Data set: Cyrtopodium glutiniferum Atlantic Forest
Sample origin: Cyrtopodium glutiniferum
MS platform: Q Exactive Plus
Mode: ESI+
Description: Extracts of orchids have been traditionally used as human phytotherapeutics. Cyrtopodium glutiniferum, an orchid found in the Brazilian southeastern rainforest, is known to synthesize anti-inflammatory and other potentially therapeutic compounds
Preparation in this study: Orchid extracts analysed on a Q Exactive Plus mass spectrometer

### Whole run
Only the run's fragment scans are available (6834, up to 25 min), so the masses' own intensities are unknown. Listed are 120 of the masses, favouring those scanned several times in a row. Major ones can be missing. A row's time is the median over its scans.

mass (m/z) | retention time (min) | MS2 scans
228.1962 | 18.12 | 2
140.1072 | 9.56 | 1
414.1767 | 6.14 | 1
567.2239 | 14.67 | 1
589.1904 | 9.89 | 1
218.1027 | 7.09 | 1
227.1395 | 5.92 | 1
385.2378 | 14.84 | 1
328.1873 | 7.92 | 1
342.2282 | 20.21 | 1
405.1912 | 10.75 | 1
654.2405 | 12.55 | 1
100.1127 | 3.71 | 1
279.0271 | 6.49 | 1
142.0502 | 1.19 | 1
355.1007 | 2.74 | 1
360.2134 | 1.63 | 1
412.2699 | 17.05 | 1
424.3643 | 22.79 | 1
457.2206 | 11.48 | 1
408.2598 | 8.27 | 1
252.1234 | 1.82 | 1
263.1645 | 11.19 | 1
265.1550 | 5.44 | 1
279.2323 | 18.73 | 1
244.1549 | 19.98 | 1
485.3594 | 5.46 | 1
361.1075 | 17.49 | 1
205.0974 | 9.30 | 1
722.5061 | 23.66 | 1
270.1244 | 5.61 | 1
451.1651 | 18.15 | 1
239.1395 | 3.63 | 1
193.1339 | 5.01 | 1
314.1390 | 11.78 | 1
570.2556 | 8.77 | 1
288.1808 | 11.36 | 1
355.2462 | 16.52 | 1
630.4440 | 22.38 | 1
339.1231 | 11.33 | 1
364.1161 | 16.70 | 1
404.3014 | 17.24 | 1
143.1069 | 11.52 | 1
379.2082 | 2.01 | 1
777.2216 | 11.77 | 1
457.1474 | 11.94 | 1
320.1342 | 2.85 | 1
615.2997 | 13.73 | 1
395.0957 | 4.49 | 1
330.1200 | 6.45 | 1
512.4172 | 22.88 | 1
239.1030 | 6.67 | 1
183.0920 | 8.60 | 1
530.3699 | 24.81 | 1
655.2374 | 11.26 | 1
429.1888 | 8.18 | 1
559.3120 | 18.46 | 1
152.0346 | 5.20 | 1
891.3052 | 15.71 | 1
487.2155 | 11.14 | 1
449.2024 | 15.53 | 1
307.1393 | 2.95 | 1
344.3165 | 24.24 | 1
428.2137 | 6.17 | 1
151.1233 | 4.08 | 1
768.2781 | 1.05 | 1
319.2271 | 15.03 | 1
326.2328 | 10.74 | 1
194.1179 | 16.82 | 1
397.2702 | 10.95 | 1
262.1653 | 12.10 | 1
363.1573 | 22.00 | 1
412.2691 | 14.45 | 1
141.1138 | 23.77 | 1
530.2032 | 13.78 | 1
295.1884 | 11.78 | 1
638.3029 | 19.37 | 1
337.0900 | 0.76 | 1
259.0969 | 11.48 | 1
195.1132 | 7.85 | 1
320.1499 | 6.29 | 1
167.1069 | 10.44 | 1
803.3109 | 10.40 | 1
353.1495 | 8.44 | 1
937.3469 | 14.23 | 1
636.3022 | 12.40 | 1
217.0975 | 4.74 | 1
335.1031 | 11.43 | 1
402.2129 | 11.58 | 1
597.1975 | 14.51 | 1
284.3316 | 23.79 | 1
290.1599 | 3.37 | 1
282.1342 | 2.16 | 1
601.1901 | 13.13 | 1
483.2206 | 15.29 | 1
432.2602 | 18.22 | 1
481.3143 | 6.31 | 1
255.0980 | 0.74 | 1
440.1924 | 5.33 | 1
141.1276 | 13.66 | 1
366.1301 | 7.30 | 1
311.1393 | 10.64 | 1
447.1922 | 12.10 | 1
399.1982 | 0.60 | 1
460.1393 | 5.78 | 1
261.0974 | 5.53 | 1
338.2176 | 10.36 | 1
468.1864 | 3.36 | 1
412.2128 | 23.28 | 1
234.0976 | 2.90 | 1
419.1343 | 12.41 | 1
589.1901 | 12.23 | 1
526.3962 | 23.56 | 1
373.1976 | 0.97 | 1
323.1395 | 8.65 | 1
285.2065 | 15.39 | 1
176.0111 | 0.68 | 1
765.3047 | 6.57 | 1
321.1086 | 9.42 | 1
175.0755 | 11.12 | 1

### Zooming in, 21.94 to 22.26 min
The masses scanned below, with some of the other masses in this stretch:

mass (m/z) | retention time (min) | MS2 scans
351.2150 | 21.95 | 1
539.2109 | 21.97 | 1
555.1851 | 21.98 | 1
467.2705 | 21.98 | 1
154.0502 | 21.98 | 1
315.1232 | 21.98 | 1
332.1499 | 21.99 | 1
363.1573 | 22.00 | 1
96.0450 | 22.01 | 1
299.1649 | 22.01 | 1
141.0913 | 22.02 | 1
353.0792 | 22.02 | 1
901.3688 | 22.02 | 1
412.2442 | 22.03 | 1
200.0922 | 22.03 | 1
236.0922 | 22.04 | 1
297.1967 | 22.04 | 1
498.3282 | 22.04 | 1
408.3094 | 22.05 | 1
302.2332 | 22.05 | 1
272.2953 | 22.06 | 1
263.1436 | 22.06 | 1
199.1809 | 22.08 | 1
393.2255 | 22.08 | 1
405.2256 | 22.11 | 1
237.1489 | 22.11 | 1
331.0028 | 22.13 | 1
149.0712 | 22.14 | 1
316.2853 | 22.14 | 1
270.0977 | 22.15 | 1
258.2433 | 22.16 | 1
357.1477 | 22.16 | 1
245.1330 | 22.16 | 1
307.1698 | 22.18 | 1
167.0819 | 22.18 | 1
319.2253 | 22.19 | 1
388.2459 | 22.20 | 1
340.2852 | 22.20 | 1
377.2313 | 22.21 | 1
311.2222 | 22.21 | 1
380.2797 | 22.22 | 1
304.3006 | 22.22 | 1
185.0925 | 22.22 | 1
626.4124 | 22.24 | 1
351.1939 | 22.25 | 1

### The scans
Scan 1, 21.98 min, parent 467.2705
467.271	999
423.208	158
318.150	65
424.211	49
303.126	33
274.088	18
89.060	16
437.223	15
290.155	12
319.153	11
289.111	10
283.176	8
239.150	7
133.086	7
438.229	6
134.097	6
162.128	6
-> Likely formula C31H34N2O2 ([M+H]+, ion C31H35N2O2+). (p = 0.82).
Peak formulas, by exact mass:
- 274.088 C18H12NO2+ (C13H23N lost)
- 290.155 C20H20NO+ (C11H15NO lost)
- 318.150 C21H20NO2+ (C10H15N lost)
- 423.208 C28H27N2O2+ (C3H8 lost)
- 467.271 precursor

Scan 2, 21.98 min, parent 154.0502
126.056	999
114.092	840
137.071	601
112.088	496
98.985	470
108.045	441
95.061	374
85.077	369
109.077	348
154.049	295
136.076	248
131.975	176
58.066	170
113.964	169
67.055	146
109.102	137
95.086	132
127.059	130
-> Likely formula C7H7NO3 ([M+H]+, ion C7H8NO3+). Some main peaks are unassigned, so the spectrum may be mixed.

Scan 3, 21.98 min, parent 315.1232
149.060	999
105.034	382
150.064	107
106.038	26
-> Likely Diethylene glycol dibenzoate, O=C(OCCOCCOC(=O)c1ccccc1)c1ccccc1 (C18H18O5, [M+H]+). (p = 0.84).
Structure candidates for C18H18O5 [M+H]+, most likely first:
- Diethylene glycol dibenzoate, O=C(OCCOCCOC(=O)c1ccccc1)c1ccccc1: 0.84
- not listed: 0.16
Peak formulas, by exact mass:
- 105.034 C7H5O+ benzoyl
- 149.060 C9H9O2+ (C9H10O3 lost)

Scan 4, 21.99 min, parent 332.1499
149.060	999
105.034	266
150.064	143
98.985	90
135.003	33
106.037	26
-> Best structure, with high confidence: Diethylene glycol dibenzoate, O=C(OCCOCCOC(=O)c1ccccc1)c1ccccc1 (C18H18O5, [M+NH4]+). (p = 0.97). Likely class: Benzene and substituted derivatives.
Structure candidates for C18H18O5 [M+NH4]+, most likely first:
- Diethylene glycol dibenzoate, O=C(OCCOCCOC(=O)c1ccccc1)c1ccccc1: 0.97
- not listed: 0.03
Peak formulas, by exact mass:
- 105.034 C7H5O+ benzoyl
- 149.060 C9H9O2+ (C9H13NO3 lost)

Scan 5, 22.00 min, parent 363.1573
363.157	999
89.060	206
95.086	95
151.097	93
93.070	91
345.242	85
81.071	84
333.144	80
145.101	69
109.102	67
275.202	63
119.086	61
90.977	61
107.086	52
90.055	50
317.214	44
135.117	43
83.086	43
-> Best ion formula, uncertain: C21H24NaO4+. (p = 0.57).
Peak formulas, by exact mass:
- 81.071 C6H9+
- 83.086 C6H11+
- 93.070 C7H9+
- 95.086 C7H11+
- 107.086 C8H11+
- 109.102 C8H13+
- 119.086 C9H11+
- 135.117 C10H15+
- 151.097 C6H15O4+
- 363.157 precursor

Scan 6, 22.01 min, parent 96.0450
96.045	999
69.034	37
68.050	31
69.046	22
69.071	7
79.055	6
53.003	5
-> Best ion formula, uncertain: C5H6NO+. (p = 0.57).
Peak formulas, by exact mass:
- 53.003 C3HO+ (C2H5N lost)
- 68.050 C4H6N+ (CO lost)
- 69.034 C4H5O+ (HCN lost)
- 96.045 precursor

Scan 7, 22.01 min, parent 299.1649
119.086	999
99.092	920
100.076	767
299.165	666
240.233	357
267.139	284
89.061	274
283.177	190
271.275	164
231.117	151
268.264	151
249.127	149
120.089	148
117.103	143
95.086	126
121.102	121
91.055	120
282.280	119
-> Best ion formula, uncertain: C19H23O3+. The call may need more than this one scan.

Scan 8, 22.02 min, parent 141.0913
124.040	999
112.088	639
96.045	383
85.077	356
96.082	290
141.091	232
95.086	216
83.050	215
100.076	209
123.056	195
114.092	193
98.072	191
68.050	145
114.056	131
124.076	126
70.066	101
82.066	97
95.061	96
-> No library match. Formula: undetermined. Precursor loses CH2O2 to 95.086. Small ions: 112.088 C5H10N3+, 100.076 C5H10NO+, 98.072 C4H8N3+, 96.082 C6H10N+, 96.045 C5H6NO+, 95.086 C7H11+, 95.061 C5H7N2+, 85.077 C4H9N2+, 83.050 C5H7O+, 82.066 C5H8N+, 70.066 C4H8N+.

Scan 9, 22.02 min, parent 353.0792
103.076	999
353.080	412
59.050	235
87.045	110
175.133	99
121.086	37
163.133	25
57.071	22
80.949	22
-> Appears at about the same time as scan 4, and together they fit one molecule, C18H18O5, as [M+NH4]+ there and [M+K]+ here. Likely Diethylene glycol dibenzoate, O=C(OCCOCCOC(=O)c1ccccc1)c1ccccc1 (C18H18O5, [M+K]+). This ion alone may not settle the call. (p = 0.76).
Peak formulas, by exact mass:
- 59.050 C3H7O+
- 87.045 C4H7O2+
- 103.076 C5H11O2+
- 353.080 precursor

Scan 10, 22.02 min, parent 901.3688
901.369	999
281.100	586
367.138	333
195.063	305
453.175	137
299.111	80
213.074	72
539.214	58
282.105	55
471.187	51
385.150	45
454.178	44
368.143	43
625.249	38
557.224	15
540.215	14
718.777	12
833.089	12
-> Likely CC(O)CC(=O)OC(C)CC(=O)OC(C)CC(=O)OC(C)CC(=O)OC(C)CC(=O)OC(C)CC(=O)OC(C)CC(=O)OC(C)CC(=O)OC(C)CC(=O)OC(C)CC(=O)O (C40H62O21, [M+Na]+). (p = 0.77). Likely class: Carboxylic acids and derivatives.
Structure candidates for C40H62O21 [M+Na]+, most likely first:
- CC(O)CC(=O)OC(C)CC(=O)OC(C)CC(=O)OC(C)CC(=O)OC(C)CC(=O)OC(C)CC(=O)OC(C)CC(=O)OC(C)CC(=O)OC(C)CC(=O)OC(C)CC(=O)O: 0.77
- not listed: 0.23
Peak formulas, by exact mass:
- 195.063 C8H12NaO4+
- 213.074 C8H14NaO5+
- 281.100 C12H18NaO6+
- 367.138 C16H24NaO8+
- 385.150 C16H26NaO9+
- 453.175 C20H30NaO10+
- 625.249 C28H42NaO14+
- 901.369 precursor

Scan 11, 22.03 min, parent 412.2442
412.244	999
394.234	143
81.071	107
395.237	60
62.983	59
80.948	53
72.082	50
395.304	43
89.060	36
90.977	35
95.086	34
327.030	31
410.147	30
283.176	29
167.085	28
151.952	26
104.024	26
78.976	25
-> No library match. Formula: undetermined. Small ions: 95.086 C7H11+, 89.060 C4H9O2+, 81.071 C6H9+, 72.082 C4H10N+.

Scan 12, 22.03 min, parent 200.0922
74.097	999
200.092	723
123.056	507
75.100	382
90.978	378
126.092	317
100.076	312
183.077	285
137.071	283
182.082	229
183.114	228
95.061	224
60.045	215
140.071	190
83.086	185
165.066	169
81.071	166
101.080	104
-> Best ion formula, uncertain: C9H14NO4+.

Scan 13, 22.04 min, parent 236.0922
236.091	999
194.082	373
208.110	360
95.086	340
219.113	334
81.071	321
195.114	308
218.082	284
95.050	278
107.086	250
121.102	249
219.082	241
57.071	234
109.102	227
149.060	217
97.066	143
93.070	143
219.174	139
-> Composition C12H14NO4+; not identified further. A better scan would help confirm this. (p = 0.97).
Peak formulas, by exact mass:
- 57.071 C4H9+ (C8H5NO4 lost)
- 81.071 C6H9+ (C6H5NO4 lost)
- 93.070 C7H9+ (C5H5NO4 lost)
- 95.050 C6H7O+ (C6H7NO3 lost)
- 95.086 C7H11+ (C5H3NO4 lost)
- 97.066 C6H9O+ (C6H5NO3 lost)
- 107.086 C8H11+ (C4H3NO4 lost)
- 121.102 C9H13+ (C3HNO4 lost)
- 149.060 C9H9O2+ (C3H5NO2 lost)
- 194.082 C10H12NO3+ (C2H2O lost)
- 218.082 C12H12NO3+ (H2O lost)
- 236.091 precursor

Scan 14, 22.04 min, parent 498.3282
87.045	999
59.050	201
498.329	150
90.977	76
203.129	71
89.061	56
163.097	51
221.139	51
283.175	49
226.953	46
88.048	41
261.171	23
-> Likely formula C23H44O10 ([M+NH4]+, ion C23H48NO10+). (p = 0.79).
Structure candidates for C23H44O10 [M+NH4]+, most likely first:
- CC(COC(C)COC(C)COC(C)COC(C)COC(C)COC(C)COC=O)OC=O (in silico): 0.17
- not listed: 0.83
Peak formulas, by exact mass:
- 59.050 C3H7O+
- 87.045 C4H7O2+
- 89.061 C4H9O2+
- 163.097 C7H15O4+
- 203.129 C10H19O4+
- 221.139 C10H21O5+
- 498.329 precursor

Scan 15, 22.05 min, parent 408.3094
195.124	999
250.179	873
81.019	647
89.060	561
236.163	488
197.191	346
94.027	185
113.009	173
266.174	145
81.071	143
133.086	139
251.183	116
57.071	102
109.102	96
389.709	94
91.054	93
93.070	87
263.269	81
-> Best ion formula, uncertain: C22H43NNaO4+. (p = 0.69).
Peak formulas, by exact mass:
- 57.071 C4H9+
- 81.071 C6H9+
- 91.054 C7H7+
- 93.070 C7H9+
- 94.027 C3H5NNaO+
- 109.102 C8H13+
- 197.191 C13H25O+
- 236.163 C12H23NNaO2+ (C10H20O2 lost)
- 250.179 C13H25NNaO2+ (C9H18O2 lost)
- 266.174 C13H25NNaO3+ (C9H18O lost)

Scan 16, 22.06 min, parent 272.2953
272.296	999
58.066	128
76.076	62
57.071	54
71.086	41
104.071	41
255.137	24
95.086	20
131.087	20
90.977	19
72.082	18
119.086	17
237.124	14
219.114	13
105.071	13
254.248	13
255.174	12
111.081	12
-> Likely formula C17H37NO ([M+H]+, ion C17H38NO+). (p = 0.84).
Peak formulas, by exact mass:
- 57.071 C4H9+
- 58.066 C3H8N+
- 71.086 C5H11+
- 72.082 C4H10N+
- 76.076 C3H10NO+ (C14H28 lost)
- 95.086 C7H11+
- 272.296 precursor

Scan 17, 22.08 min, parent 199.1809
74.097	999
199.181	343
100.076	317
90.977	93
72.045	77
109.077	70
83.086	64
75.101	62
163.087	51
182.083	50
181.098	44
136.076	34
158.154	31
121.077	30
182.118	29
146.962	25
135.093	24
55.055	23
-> Likely formula C11H22N2O ([M+H]+, ion C11H23N2O+). (p = 0.97). Likely class: Organic carbonic acids and derivatives.
Structure candidates for C11H22N2O [M+H]+, most likely first:
- 3-cyclohexyl-1,1-diethylurea, CCN(CC)C(=O)NC1CCCCC1: 0.17
- 3-(cyclopentylmethyl)-1,1-diethylurea, CCN(CC)C(=O)NCC1CCCC1: 0.05
- not listed: 0.78
Peak formulas, by exact mass:
- 72.045 C3H6NO+ (C8H17N lost)
- 74.097 C4H12N+ (C7H11NO lost)
- 83.086 C6H11+ (C5H12N2O lost)
- 100.076 C5H10NO+ (C6H13N lost)
- 109.077 C6H9N2+
- 199.181 precursor

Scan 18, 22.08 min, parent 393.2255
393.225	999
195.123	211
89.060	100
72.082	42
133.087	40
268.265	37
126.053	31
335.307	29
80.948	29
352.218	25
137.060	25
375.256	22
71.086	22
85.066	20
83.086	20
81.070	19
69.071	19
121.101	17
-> Best ion formula, uncertain: C20H34NaO6+. The call may need more than this one scan. (p = 0.56).
Peak formulas, by exact mass:
- 69.071 C5H9+
- 71.086 C5H11+
- 81.070 C6H9+
- 83.086 C6H11+
- 85.066 C5H9O+
- 89.060 C4H9O2+
- 121.101 C9H13+
- 133.087 C6H13O3+
- 137.060 C8H9O2+
- 195.123 C8H19O5+ (C12H15NaO lost)
- 393.225 precursor

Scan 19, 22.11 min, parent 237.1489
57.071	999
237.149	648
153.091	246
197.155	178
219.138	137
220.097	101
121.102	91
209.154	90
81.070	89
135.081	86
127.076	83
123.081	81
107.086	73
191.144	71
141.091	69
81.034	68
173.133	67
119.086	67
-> Composition C14H21O3+; not identified further. (p = 0.99).
Peak formulas, by exact mass:
- 57.071 C4H9+ (C10H12O3 lost)
- 81.034 C5H5O+ (C9H16O2 lost)
- 81.070 C6H9+ (C8H12O3 lost)
- 107.086 C8H11+ (C6H10O3 lost)
- 119.086 C9H11+ (C5H10O3 lost)
- 121.102 C9H13+ (C5H8O3 lost)
- 123.081 C8H11O+ (C6H10O2 lost)
- 127.076 C7H11O2+ (C7H10O lost)
- 135.081 C9H11O+ (C5H10O2 lost)
- 141.091 C8H13O2+ (C6H8O lost)
- 153.091 C9H13O2+ (C5H8O lost)
- 173.133 C13H17+ (CH2O2 + H2O lost)
- 191.144 C13H19O+ (CH2O2 lost)
- 209.154 C13H21O2+ (CO lost)
- 219.138 C14H19O2+ (H2O lost)
- 237.149 precursor

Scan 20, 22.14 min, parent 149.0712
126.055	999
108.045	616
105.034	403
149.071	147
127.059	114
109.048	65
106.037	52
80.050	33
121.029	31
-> Best ion formula, uncertain: C8H9N2O+.

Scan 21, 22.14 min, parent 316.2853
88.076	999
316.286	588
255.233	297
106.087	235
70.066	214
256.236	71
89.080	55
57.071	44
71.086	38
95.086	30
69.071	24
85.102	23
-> Likely formula C18H37NO3 ([M+H]+, ion C18H38NO3+). (p = 0.96). Likely class: Fatty Acyls.
Peak formulas, by exact mass:
- 57.071 C4H9+
- 70.066 C4H8N+
- 88.076 C4H10NO+
- 106.087 C4H12NO2+
- 255.233 C16H31O2+ (C2H7NO lost)
- 316.286 precursor

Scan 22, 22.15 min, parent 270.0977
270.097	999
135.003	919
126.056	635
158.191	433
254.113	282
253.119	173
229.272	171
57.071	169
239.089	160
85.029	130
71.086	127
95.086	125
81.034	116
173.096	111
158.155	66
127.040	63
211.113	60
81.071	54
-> Best ion formula, uncertain: C12H16NO6+. The call may need more than this one scan.

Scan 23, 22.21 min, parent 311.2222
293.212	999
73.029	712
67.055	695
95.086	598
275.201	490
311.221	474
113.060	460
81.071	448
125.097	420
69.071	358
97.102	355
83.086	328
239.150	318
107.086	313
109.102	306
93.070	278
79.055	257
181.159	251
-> Composition C18H31O4+; not identified further. (p = 1.00).
Peak formulas, by exact mass:
- 67.055 C5H7+
- 69.071 C5H9+
- 73.029 C3H5O2+
- 79.055 C6H7+
- 81.071 C6H9+
- 83.086 C6H11+
- 93.070 C7H9+
- 95.086 C7H11+
- 97.102 C7H13+
- 107.086 C8H11+
- 109.102 C8H13+
- 113.060 C6H9O2+ (C12H22O2 lost)
- 125.097 C8H13O+ (C10H18O3 lost)
- 181.159 C12H21O+ (C6H10O3 lost)
- 275.201 C18H27O2+ (2 H2O lost)
- 293.212 C18H29O3+ (H2O lost)
- 311.221 precursor

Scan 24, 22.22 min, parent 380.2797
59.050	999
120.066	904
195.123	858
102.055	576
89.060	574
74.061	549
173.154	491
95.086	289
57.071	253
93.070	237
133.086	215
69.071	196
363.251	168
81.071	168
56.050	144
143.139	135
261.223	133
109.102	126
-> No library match. Formula: undetermined. Small ions: 173.154 C10H21O2+, 133.086 C6H13O3+, 120.066 C4H10NO3+, 109.102 C8H13+, 102.055 C4H8NO2+, 95.086 C7H11+, 93.070 C7H9+, 89.060 C4H9O2+, 81.071 C6H9+, 74.061 C3H8NO+, 56.050 C3H6N+.

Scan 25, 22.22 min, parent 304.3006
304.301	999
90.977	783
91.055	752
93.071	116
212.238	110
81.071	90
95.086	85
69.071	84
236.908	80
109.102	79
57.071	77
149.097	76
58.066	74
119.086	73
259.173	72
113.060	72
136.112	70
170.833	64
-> [M]+ of C21H38N; probably Benzododecinium, CCCCCCCCCCCC[N+](C)(C)Cc1ccccc1 or a near isomer. (p = 0.83). Likely class: Benzene and substituted derivatives.
Peak formulas, by exact mass:
- 57.071 C4H9+
- 58.066 C3H8N+
- 69.071 C5H9+
- 81.071 C6H9+
- 91.055 C7H7+
- 93.071 C7H9+
- 95.086 C7H11+
- 109.102 C8H13+ (C13H25N lost)
- 119.086 C9H11+ (C12H27N lost)
- 136.112 C9H14N+ (C12H24 lost)
- 212.238 C14H30N+ (C7H8 lost)
- 304.301 precursor

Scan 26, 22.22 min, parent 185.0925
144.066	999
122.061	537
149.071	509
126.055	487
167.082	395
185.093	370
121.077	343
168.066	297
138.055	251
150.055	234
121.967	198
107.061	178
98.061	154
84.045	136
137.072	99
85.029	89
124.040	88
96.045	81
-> Composition C8H13N2O3+; not identified further. (p = 0.99).
Peak formulas, by exact mass:
- 84.045 C4H6NO+ (C4H7NO2 lost)
- 85.029 C4H5O2+ (C4H8N2O lost)
- 96.045 C5H6NO+ (C3H7NO2 lost)
- 98.061 C5H8NO+ (C3H5NO2 lost)
- 107.061 C6H7N2+ (C2H6O3 lost)
- 121.077 C7H9N2+ (CH2O2 + H2O lost)
- 122.061 C7H8NO+ (CH5NO2 lost)
- 124.040 C6H6NO2+ (C2H7NO lost)
- 126.055 C6H8NO2+ (C2H5NO lost)
- 137.072 C7H9N2O+ (CH4O2 lost)
- 138.055 C7H8NO2+ (CH5NO lost)
- 144.066 C6H10NO3+ (C2H3N lost)
- 149.071 C8H9N2O+ (2 H2O lost)
- 150.055 C8H8NO2+ (H2O + NH3 lost)
- 167.082 C8H11N2O2+ (H2O lost)
- 168.066 C8H10NO3+ (NH3 lost)
- 185.093 precursor

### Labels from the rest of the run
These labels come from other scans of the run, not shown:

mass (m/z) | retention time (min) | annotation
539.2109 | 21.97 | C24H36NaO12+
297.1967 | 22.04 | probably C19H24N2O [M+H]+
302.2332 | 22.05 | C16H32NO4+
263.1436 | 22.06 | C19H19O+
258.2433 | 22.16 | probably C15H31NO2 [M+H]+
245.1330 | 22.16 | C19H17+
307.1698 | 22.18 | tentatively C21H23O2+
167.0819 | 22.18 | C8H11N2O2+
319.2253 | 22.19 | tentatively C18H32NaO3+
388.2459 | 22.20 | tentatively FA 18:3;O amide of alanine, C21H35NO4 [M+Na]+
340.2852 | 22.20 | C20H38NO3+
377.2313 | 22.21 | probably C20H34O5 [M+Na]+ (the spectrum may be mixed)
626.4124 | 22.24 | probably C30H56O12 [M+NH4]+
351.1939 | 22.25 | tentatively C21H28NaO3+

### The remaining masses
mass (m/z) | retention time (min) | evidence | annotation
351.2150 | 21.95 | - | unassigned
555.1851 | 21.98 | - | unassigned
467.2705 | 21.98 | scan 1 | probably C31H34N2O2 [M+H]+
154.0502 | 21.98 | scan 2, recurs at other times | probably C7H7NO3 [M+H]+ (the spectrum may be mixed) (perhaps background, or a peak's tail)
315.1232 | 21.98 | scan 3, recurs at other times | likely Diethylene glycol dibenzoate, C18H18O5 [M+H]+, usually a lab contaminant (perhaps background, or a peak's tail)
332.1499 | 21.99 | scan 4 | Diethylene glycol dibenzoate, C18H18O5 [M+NH4]+, usually a lab contaminant
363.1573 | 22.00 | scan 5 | tentatively C21H24NaO4+
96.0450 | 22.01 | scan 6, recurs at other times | tentatively C5H6NO+ (perhaps background, or a peak's tail)
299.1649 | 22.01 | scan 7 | tentatively C19H23O3+
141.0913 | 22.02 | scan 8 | unassigned
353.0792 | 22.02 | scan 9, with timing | probably [M+K]+ of the molecule that gives 332.1499 (Diethylene glycol dibenzoate), usually a lab contaminant
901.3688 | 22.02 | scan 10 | likely CC(O)CC(=O)OC(C)CC(=O)OC(C)CC(=O)OC(C)CC(=O)OC(C)CC(=O)OC(C)CC(=O)OC(C)CC(=O)OC(C)CC(=O)OC(C)CC(=O)OC(C)CC(=O)O, C40H62O21 [M+Na]+
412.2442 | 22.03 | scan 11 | unassigned
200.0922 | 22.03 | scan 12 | tentatively C9H14NO4+
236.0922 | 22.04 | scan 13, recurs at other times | probably C12H14NO4+ (perhaps background, or a peak's tail)
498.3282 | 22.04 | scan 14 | probably C23H44O10 [M+NH4]+
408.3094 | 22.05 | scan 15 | tentatively C22H43NNaO4+
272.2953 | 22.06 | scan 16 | probably C17H37NO [M+H]+
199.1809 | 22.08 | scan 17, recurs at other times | probably C11H22N2O [M+H]+ (perhaps background, or a peak's tail)
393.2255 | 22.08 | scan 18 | tentatively C20H34NaO6+
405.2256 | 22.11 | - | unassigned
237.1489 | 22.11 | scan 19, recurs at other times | C14H21O3+ (perhaps background, or a peak's tail)
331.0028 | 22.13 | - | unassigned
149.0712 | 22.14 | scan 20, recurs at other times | tentatively C8H9N2O+ (perhaps background, or a peak's tail)
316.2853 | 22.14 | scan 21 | probably C18H37NO3 [M+H]+
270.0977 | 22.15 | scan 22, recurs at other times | tentatively C12H16NO6+ (perhaps background, or a peak's tail)
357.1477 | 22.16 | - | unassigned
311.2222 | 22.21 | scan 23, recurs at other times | C18H31O4+ (perhaps background, or a peak's tail)
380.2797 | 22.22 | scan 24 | unassigned
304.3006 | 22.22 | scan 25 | likely Benzododecinium or an isomer, C21H38N [M]+, usually a lab contaminant
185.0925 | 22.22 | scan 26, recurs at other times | C8H13N2O3+ (perhaps background, or a peak's tail)

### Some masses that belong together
- At 21.99 min, 2 masses probably come from one molecule, Diethylene glycol dibenzoate (C18H18O5), usually a lab contaminant: 332.1499 [M+NH4]+ and 353.0792 [M+K]+.